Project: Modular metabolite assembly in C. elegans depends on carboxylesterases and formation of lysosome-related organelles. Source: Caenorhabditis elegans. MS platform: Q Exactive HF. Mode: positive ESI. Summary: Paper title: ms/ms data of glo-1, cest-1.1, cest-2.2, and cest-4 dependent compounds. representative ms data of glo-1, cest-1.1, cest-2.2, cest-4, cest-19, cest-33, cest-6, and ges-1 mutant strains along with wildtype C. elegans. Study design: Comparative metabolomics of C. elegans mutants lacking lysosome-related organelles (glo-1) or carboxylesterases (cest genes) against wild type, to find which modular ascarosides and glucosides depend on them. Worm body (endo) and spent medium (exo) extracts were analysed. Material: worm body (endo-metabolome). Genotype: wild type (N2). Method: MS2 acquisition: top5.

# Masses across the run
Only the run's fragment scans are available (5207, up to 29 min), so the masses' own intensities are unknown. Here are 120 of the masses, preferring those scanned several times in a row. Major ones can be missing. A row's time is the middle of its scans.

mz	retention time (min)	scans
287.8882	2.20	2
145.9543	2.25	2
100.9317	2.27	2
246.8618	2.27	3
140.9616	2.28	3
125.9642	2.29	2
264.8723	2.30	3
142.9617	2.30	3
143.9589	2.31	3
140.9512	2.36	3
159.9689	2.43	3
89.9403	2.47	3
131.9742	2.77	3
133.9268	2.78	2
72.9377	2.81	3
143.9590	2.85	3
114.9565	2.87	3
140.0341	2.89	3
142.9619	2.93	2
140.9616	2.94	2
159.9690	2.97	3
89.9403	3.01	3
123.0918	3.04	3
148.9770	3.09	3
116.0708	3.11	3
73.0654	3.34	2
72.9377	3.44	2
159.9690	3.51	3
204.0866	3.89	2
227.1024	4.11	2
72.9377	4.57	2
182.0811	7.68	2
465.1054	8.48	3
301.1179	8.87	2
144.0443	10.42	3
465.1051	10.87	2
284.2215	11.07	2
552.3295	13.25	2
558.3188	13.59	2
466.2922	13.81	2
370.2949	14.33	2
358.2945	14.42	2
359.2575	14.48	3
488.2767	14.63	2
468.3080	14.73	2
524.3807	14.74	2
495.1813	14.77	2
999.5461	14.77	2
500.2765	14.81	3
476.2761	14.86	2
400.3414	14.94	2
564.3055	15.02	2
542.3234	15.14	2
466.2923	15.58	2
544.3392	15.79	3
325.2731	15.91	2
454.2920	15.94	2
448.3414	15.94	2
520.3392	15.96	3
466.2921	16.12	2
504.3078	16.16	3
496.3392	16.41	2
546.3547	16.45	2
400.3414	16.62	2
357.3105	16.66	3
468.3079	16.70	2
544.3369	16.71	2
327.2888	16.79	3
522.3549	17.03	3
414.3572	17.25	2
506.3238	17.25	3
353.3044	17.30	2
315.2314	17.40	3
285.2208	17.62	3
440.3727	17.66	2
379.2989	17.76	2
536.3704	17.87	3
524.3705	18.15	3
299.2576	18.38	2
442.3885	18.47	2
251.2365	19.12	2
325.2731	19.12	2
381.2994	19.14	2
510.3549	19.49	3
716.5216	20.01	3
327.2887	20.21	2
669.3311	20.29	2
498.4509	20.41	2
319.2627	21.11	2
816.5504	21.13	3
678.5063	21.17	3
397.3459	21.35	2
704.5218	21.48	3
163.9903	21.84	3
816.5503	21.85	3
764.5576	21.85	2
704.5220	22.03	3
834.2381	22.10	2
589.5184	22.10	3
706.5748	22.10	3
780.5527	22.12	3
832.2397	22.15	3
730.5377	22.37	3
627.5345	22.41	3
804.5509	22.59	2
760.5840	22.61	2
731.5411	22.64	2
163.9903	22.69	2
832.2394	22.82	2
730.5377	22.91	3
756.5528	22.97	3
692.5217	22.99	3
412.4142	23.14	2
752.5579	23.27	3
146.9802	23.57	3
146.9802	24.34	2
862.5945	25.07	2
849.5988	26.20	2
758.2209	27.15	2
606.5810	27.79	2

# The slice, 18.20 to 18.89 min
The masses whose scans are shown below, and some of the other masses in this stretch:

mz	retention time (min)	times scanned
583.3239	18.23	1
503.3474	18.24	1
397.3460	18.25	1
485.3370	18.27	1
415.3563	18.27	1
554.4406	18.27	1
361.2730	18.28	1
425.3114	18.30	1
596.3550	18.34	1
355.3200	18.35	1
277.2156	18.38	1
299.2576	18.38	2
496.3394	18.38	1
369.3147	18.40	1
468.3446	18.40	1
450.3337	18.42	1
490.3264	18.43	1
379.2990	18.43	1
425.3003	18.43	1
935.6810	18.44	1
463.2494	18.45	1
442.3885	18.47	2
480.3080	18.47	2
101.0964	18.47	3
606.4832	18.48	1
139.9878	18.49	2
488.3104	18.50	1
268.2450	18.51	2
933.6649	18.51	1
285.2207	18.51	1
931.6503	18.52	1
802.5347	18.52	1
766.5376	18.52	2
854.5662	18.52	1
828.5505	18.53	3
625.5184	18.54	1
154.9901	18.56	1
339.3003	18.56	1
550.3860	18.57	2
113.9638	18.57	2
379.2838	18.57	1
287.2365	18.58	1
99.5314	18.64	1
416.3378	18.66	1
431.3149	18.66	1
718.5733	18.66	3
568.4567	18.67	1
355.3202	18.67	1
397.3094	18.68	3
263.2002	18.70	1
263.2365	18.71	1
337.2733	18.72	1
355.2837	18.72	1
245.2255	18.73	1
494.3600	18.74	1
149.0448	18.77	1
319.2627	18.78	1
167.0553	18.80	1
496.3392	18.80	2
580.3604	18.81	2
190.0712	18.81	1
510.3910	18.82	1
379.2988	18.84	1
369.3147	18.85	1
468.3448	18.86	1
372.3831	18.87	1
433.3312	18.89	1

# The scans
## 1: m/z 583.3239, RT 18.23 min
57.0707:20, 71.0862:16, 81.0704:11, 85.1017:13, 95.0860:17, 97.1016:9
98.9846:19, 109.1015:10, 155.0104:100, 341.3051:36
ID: Likely the lipid LPI 18:0 (C27H53O12P, [M+H-H2O]+).

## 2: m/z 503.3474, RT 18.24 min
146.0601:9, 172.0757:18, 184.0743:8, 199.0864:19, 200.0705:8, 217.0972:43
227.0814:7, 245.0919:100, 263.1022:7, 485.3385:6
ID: Tentative composition C29H47N2O5+.

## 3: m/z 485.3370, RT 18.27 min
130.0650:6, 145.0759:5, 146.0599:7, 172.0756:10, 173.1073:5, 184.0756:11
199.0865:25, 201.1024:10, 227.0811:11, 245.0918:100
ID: Tentative composition C29H45N2O4+.

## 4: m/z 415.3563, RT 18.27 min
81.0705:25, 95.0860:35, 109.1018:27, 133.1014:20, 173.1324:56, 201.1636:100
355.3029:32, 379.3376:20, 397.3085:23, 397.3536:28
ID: Mass differences fit 2 H2O to 379.3376. Ion C28H47O2+, likely [M+H]+ of C28H46O2; structure open.
Ranked candidates for C28H46O2 [M+H]+: 4alpha-formyl-5alpha-cholest-7-en-3beta-ol, CC(C)CCCC(C)C1CCC2C3=CCC4C(C=O)C(O)CCC4(C)C3CCC21C (8%); C=C1C(=CC=C2CCCC3(C)C2CCC3C(C)CCCC(C)(C)O)CC(C)CC1O (4%); CC(C)C(C)CCC(C)C1CCC2C3C(C=O)=C4CC(O)CCC4(C)C3CCC12C (3%); not listed (85%)

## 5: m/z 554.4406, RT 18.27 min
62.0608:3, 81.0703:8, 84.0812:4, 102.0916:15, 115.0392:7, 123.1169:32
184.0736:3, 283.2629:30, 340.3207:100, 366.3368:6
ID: Composition C32H60NO6+; not identified further.

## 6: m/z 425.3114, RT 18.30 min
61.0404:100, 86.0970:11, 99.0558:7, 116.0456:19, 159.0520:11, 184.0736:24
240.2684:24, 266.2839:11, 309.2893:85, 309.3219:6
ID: Low-mass fragments fit 99.0558 C4H7N2O+, 86.0970 C5H12N+. No confident formula. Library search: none.

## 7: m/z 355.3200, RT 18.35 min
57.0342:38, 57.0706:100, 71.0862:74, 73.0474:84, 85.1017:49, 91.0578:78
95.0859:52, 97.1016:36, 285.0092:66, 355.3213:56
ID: Composition C22H43O3+; not identified further. Likely class: Glycerolipids. This scan alone may not settle the call.

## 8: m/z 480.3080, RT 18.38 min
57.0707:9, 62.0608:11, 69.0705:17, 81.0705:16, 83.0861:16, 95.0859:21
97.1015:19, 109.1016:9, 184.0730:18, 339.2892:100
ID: Composition C23H47NO7P+; not identified further. Likely class: Glycerophospholipids.

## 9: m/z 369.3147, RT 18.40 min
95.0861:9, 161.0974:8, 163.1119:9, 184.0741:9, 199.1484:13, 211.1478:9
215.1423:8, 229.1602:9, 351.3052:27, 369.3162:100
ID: Mass differences fit H2O to 351.3052. Low-mass fragments fit 163.1119 C11H15O+, 95.0861 C7H11+. No confident formula. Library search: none.

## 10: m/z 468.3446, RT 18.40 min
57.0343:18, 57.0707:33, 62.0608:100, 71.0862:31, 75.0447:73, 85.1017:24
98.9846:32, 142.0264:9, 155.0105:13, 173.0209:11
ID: A weak lead: LPE O-18:0, C23H50NO6P, [M+H]+.

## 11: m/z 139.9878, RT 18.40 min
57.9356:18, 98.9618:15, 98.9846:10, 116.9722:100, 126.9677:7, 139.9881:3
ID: Likely nickel adduct ion: NiC4H6N2+.

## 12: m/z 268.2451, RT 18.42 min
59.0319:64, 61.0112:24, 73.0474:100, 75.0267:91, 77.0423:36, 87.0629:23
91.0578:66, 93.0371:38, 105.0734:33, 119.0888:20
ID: No confident formula. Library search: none.

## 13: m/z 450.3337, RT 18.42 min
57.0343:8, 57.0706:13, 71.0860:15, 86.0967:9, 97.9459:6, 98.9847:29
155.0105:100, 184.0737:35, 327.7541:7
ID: Comes out with scan 10, and together they fit one molecule, C23H50NO6P, as [M+H]+ there and [M+H-H2O]+ here. The ion is then C23H49NO5P+.

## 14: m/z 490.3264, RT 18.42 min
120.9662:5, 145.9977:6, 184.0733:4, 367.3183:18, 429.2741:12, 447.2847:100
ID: Comes out with scan 10, and together they fit one molecule, C23H50NO6P, as [M+H]+ there and [M+Na]+ here. Likely the lipid LPE O-18:0 (C23H50NO6P, [M+Na]+).

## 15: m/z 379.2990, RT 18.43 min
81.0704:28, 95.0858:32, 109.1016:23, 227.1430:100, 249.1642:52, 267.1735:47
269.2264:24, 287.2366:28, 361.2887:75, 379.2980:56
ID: Low-mass fragments fit 109.1016 C8H13+, 95.0858 C7H11+, 81.0704 C6H9+. No confident formula. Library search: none.

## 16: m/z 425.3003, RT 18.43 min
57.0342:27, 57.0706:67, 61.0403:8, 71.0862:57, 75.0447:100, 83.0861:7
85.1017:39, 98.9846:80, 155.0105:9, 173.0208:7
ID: A weak lead: LPA O-18:0, C21H45O6P, [M+H]+.

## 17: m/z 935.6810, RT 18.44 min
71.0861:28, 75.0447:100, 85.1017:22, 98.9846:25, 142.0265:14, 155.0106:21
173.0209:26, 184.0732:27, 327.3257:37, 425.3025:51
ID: A weak lead: LPE O-18:0, C23H50NO6P, [2M+H]+. Another ion of the same compound would help confirm this.

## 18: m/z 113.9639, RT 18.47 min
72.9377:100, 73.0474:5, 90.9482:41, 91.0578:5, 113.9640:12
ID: Likely iron adduct ion: FeC2H4NO+.

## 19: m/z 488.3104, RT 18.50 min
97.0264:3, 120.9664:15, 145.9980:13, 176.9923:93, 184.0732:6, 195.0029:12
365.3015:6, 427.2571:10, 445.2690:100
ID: Likely the lipid LPE O-18:1 (C23H48NO6P, [M+Na]+).

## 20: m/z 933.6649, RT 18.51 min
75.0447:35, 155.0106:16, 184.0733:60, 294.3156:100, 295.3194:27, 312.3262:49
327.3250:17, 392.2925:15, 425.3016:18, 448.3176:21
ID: Low-mass fragments fit 75.0447 C3H7O2+. No confident formula. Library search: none.

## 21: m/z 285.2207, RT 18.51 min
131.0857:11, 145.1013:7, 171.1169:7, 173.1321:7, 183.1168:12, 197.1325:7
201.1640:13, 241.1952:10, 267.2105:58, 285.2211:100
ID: Mass differences fit H2O to 267.2105. Composition C20H29O+; not identified further. Likely class: Fatty Acyls.

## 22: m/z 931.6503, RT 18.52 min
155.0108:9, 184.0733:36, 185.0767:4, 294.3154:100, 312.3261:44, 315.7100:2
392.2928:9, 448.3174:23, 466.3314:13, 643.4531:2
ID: Tentative composition C46H97N2O12P2+.

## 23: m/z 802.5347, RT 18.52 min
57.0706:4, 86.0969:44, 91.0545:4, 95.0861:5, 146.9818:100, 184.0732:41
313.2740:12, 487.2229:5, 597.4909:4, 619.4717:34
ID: Ion C44H78NNaO8P+, likely [M+Na]+ of C44H78NO8P; structure open. Likely class: Glycerophospholipids.

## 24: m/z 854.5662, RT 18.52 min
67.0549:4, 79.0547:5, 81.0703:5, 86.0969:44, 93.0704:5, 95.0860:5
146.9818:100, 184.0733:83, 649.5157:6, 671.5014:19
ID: Ion C48H82NNaO8P+, likely [M+Na]+ of C48H82NO8P; structure open. Likely class: Glycerophospholipids. This scan alone may not settle the call.

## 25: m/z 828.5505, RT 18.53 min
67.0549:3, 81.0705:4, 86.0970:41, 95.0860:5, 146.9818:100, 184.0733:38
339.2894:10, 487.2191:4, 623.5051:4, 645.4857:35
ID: Ion C46H80NNaO8P+, likely [M+Na]+ of C46H80NO8P; structure open. Likely class: Glycerophospholipids.

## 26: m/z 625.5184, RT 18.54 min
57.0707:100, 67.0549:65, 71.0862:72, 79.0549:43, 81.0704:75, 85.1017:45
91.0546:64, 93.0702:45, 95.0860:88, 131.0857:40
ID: Ion C41H69O4+, likely [M+H-H2O]+ of C41H70O5; structure open.

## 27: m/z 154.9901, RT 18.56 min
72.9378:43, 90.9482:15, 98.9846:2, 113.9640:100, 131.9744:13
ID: Reads as inorganic or metal-containing ion.

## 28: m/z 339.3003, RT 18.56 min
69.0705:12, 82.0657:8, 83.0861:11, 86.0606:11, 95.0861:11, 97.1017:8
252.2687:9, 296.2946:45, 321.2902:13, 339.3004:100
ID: Mass differences fit H2O to 321.2902. Composition C20H39N2O2+; not identified further.

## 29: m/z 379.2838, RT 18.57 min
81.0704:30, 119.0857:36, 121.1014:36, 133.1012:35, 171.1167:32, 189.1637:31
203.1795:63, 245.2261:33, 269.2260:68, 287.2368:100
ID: Composition C23H39O4+; not identified further. Likely class: Glycerolipids.

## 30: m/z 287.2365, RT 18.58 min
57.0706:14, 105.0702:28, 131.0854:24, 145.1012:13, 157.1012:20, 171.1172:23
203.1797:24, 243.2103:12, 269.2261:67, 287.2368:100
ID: Mass differences fit H2O to 269.2261. Composition C20H31O+; not identified further.

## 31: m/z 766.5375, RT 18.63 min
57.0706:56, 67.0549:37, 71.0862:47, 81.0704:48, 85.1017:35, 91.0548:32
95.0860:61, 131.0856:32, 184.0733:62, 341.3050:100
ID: Composition C43H77NO8P+; not identified further. Likely class: Glycerophospholipids.

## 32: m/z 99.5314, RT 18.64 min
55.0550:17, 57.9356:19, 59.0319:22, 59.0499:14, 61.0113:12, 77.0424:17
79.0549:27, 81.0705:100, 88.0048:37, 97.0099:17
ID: No confident formula. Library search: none.

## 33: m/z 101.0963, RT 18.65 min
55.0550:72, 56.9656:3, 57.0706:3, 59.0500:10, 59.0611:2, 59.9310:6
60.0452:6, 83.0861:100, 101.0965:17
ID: Mass differences fit H2O to 83.0861, C2H6O to 55.0550. Ion C6H13O+, likely [M+H]+ of C6H12O; structure open.
Ranked candidates for C6H12O [M+H]+: Ethyl isopropyl ketone, CCC(=O)C(C)C (12%); Methyl isobutyl ketone, CC(=O)CC(C)C (3%); not listed (85%)

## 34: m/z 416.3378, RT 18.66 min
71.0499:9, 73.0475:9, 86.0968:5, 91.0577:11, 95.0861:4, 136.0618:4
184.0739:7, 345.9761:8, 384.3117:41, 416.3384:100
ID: Low-mass fragments fit 136.0618 C5H6N5+, 95.0861 C7H11+, 86.0968 C5H12N+, 71.0499 C4H7O+. Ranked ion formulas (unconfirmed): C23H46NO5+, score 0.27. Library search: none.

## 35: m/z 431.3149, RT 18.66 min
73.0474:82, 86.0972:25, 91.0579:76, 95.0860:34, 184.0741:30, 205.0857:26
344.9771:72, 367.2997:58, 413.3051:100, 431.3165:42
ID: Mass differences fit CH2O2 + H2O to 367.2997. Low-mass fragments fit 95.0860 C7H11+, 86.0972 C5H12N+. No confident formula. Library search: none.

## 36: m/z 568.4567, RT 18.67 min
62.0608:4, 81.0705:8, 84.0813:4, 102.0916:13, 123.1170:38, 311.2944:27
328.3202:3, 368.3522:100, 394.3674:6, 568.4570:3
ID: Ion C33H62NO6+, likely [M+H]+ of C33H61NO6; structure open.

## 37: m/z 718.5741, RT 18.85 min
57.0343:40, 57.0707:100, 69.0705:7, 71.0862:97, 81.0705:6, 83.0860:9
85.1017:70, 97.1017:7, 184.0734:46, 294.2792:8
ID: Tentative composition C40H81NO7P+. Likely class: Glycerophospholipids.

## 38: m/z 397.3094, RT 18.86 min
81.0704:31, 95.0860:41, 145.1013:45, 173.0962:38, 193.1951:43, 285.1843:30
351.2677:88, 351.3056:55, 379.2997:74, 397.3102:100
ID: Mass differences fit H2O to 379.2997, CH2O2 to 351.3056. Composition C27H41O2+; not identified further. Likely class: Steroids and steroid derivatives.

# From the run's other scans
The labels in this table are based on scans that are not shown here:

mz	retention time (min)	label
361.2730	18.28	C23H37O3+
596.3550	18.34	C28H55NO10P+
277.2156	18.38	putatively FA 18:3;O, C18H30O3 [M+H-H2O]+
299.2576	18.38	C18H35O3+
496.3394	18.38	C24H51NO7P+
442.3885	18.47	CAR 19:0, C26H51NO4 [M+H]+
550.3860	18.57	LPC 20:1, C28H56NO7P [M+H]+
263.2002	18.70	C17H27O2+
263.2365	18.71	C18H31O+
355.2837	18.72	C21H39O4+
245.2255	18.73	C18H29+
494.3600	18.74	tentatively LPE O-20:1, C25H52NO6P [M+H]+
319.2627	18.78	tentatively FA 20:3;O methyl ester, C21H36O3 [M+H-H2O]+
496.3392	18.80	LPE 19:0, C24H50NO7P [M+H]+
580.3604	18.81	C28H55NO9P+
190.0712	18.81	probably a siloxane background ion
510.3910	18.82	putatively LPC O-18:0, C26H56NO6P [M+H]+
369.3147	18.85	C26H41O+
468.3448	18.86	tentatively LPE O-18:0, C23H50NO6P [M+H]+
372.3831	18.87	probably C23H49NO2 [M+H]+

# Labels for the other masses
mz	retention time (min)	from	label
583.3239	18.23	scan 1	likely LPI 18:0, C27H53O12P [M+H-H2O]+
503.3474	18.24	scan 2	tentatively C29H47N2O5+
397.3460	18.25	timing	probably [M+H-H2O]+ of the molecule that gives 415.3563 (C28H46O2)
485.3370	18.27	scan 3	tentatively C29H45N2O4+
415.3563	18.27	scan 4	probably C28H46O2 [M+H]+
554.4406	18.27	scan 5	probably C32H60NO6+
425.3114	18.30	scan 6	unassigned
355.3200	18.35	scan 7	probably C22H43O3+
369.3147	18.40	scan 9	unassigned
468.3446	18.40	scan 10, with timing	probably [M+H]+ of the molecule that gives 490.3264 (likely LPE O-18:0)
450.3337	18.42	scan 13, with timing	probably [M+H-H2O]+ of the molecule that gives 935.6810 (tentatively LPE O-18:0)
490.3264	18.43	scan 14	likely LPE O-18:0, C23H50NO6P [M+Na]+
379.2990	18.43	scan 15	unassigned
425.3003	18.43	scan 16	tentatively LPA O-18:0, C21H45O6P [M+H]+
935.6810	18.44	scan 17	tentatively LPE O-18:0, C23H50NO6P [2M+H]+
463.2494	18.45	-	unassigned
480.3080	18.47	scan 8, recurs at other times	C23H47NO7P+ (perhaps background, or a peak's tail)
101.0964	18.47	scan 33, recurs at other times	probably C6H12O [M+H]+ (perhaps background, or a peak's tail)
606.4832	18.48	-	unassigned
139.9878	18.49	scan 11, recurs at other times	probably a nickel adduct ion (perhaps background, or a peak's tail)
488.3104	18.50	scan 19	likely LPE O-18:1, C23H48NO6P [M+Na]+
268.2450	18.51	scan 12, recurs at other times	unassigned (perhaps background, or a peak's tail)
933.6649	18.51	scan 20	unassigned
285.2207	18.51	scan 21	C20H29O+
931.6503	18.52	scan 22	tentatively C46H97N2O12P2+
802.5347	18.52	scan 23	probably C44H78NO8P [M+Na]+
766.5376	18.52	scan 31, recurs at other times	C43H77NO8P+ (perhaps background, or a peak's tail)
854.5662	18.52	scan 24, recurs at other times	probably C48H82NO8P [M+Na]+ (perhaps background, or a peak's tail)
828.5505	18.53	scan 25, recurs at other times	probably C46H80NO8P [M+Na]+ (perhaps background, or a peak's tail)
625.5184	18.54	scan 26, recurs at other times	probably C41H70O5 [M+H-H2O]+ (perhaps background, or a peak's tail)
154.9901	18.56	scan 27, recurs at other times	probably an inorganic or metal-containing ion (perhaps background, or a peak's tail)
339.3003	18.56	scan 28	C20H39N2O2+
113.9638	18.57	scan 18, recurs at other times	probably an iron adduct ion (perhaps background, or a peak's tail)
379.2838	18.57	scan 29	C23H39O4+
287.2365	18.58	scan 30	C20H31O+
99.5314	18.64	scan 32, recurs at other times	unassigned (perhaps background, or a peak's tail)
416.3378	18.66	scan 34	unassigned
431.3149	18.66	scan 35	unassigned
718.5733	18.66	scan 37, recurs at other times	tentatively C40H81NO7P+ (perhaps background, or a peak's tail)
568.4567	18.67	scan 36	probably C33H61NO6 [M+H]+
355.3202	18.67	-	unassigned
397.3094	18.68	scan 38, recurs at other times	C27H41O2+ (perhaps background, or a peak's tail)
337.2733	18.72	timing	probably [M+H]+ of the molecule that gives 319.2627 (tentatively FA 20:3;O methyl ester)
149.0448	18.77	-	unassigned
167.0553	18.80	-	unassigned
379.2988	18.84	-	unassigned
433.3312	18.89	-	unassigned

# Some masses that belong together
- At 18.27 min, 2 masses probably come from one molecule, C28H46O2: 415.3563 [M+H]+ and 397.3460 [M+H-H2O]+.
- At 18.43 min, 2 masses probably come from one molecule, likely LPE O-18:0 (C23H50NO6P): 490.3264 [M+Na]+ and 468.3446 [M+H]+.
- At 18.44 min, 2 masses probably come from one molecule, tentatively LPE O-18:0 (C23H50NO6P): 935.6810 [2M+H]+ and 450.3337 [M+H-H2O]+.
- At 18.78 min, 2 masses probably come from one molecule, tentatively FA 20:3;O methyl ester (C21H36O3): 319.2627 [M+H-H2O]+ and 337.2733 [M+H]+.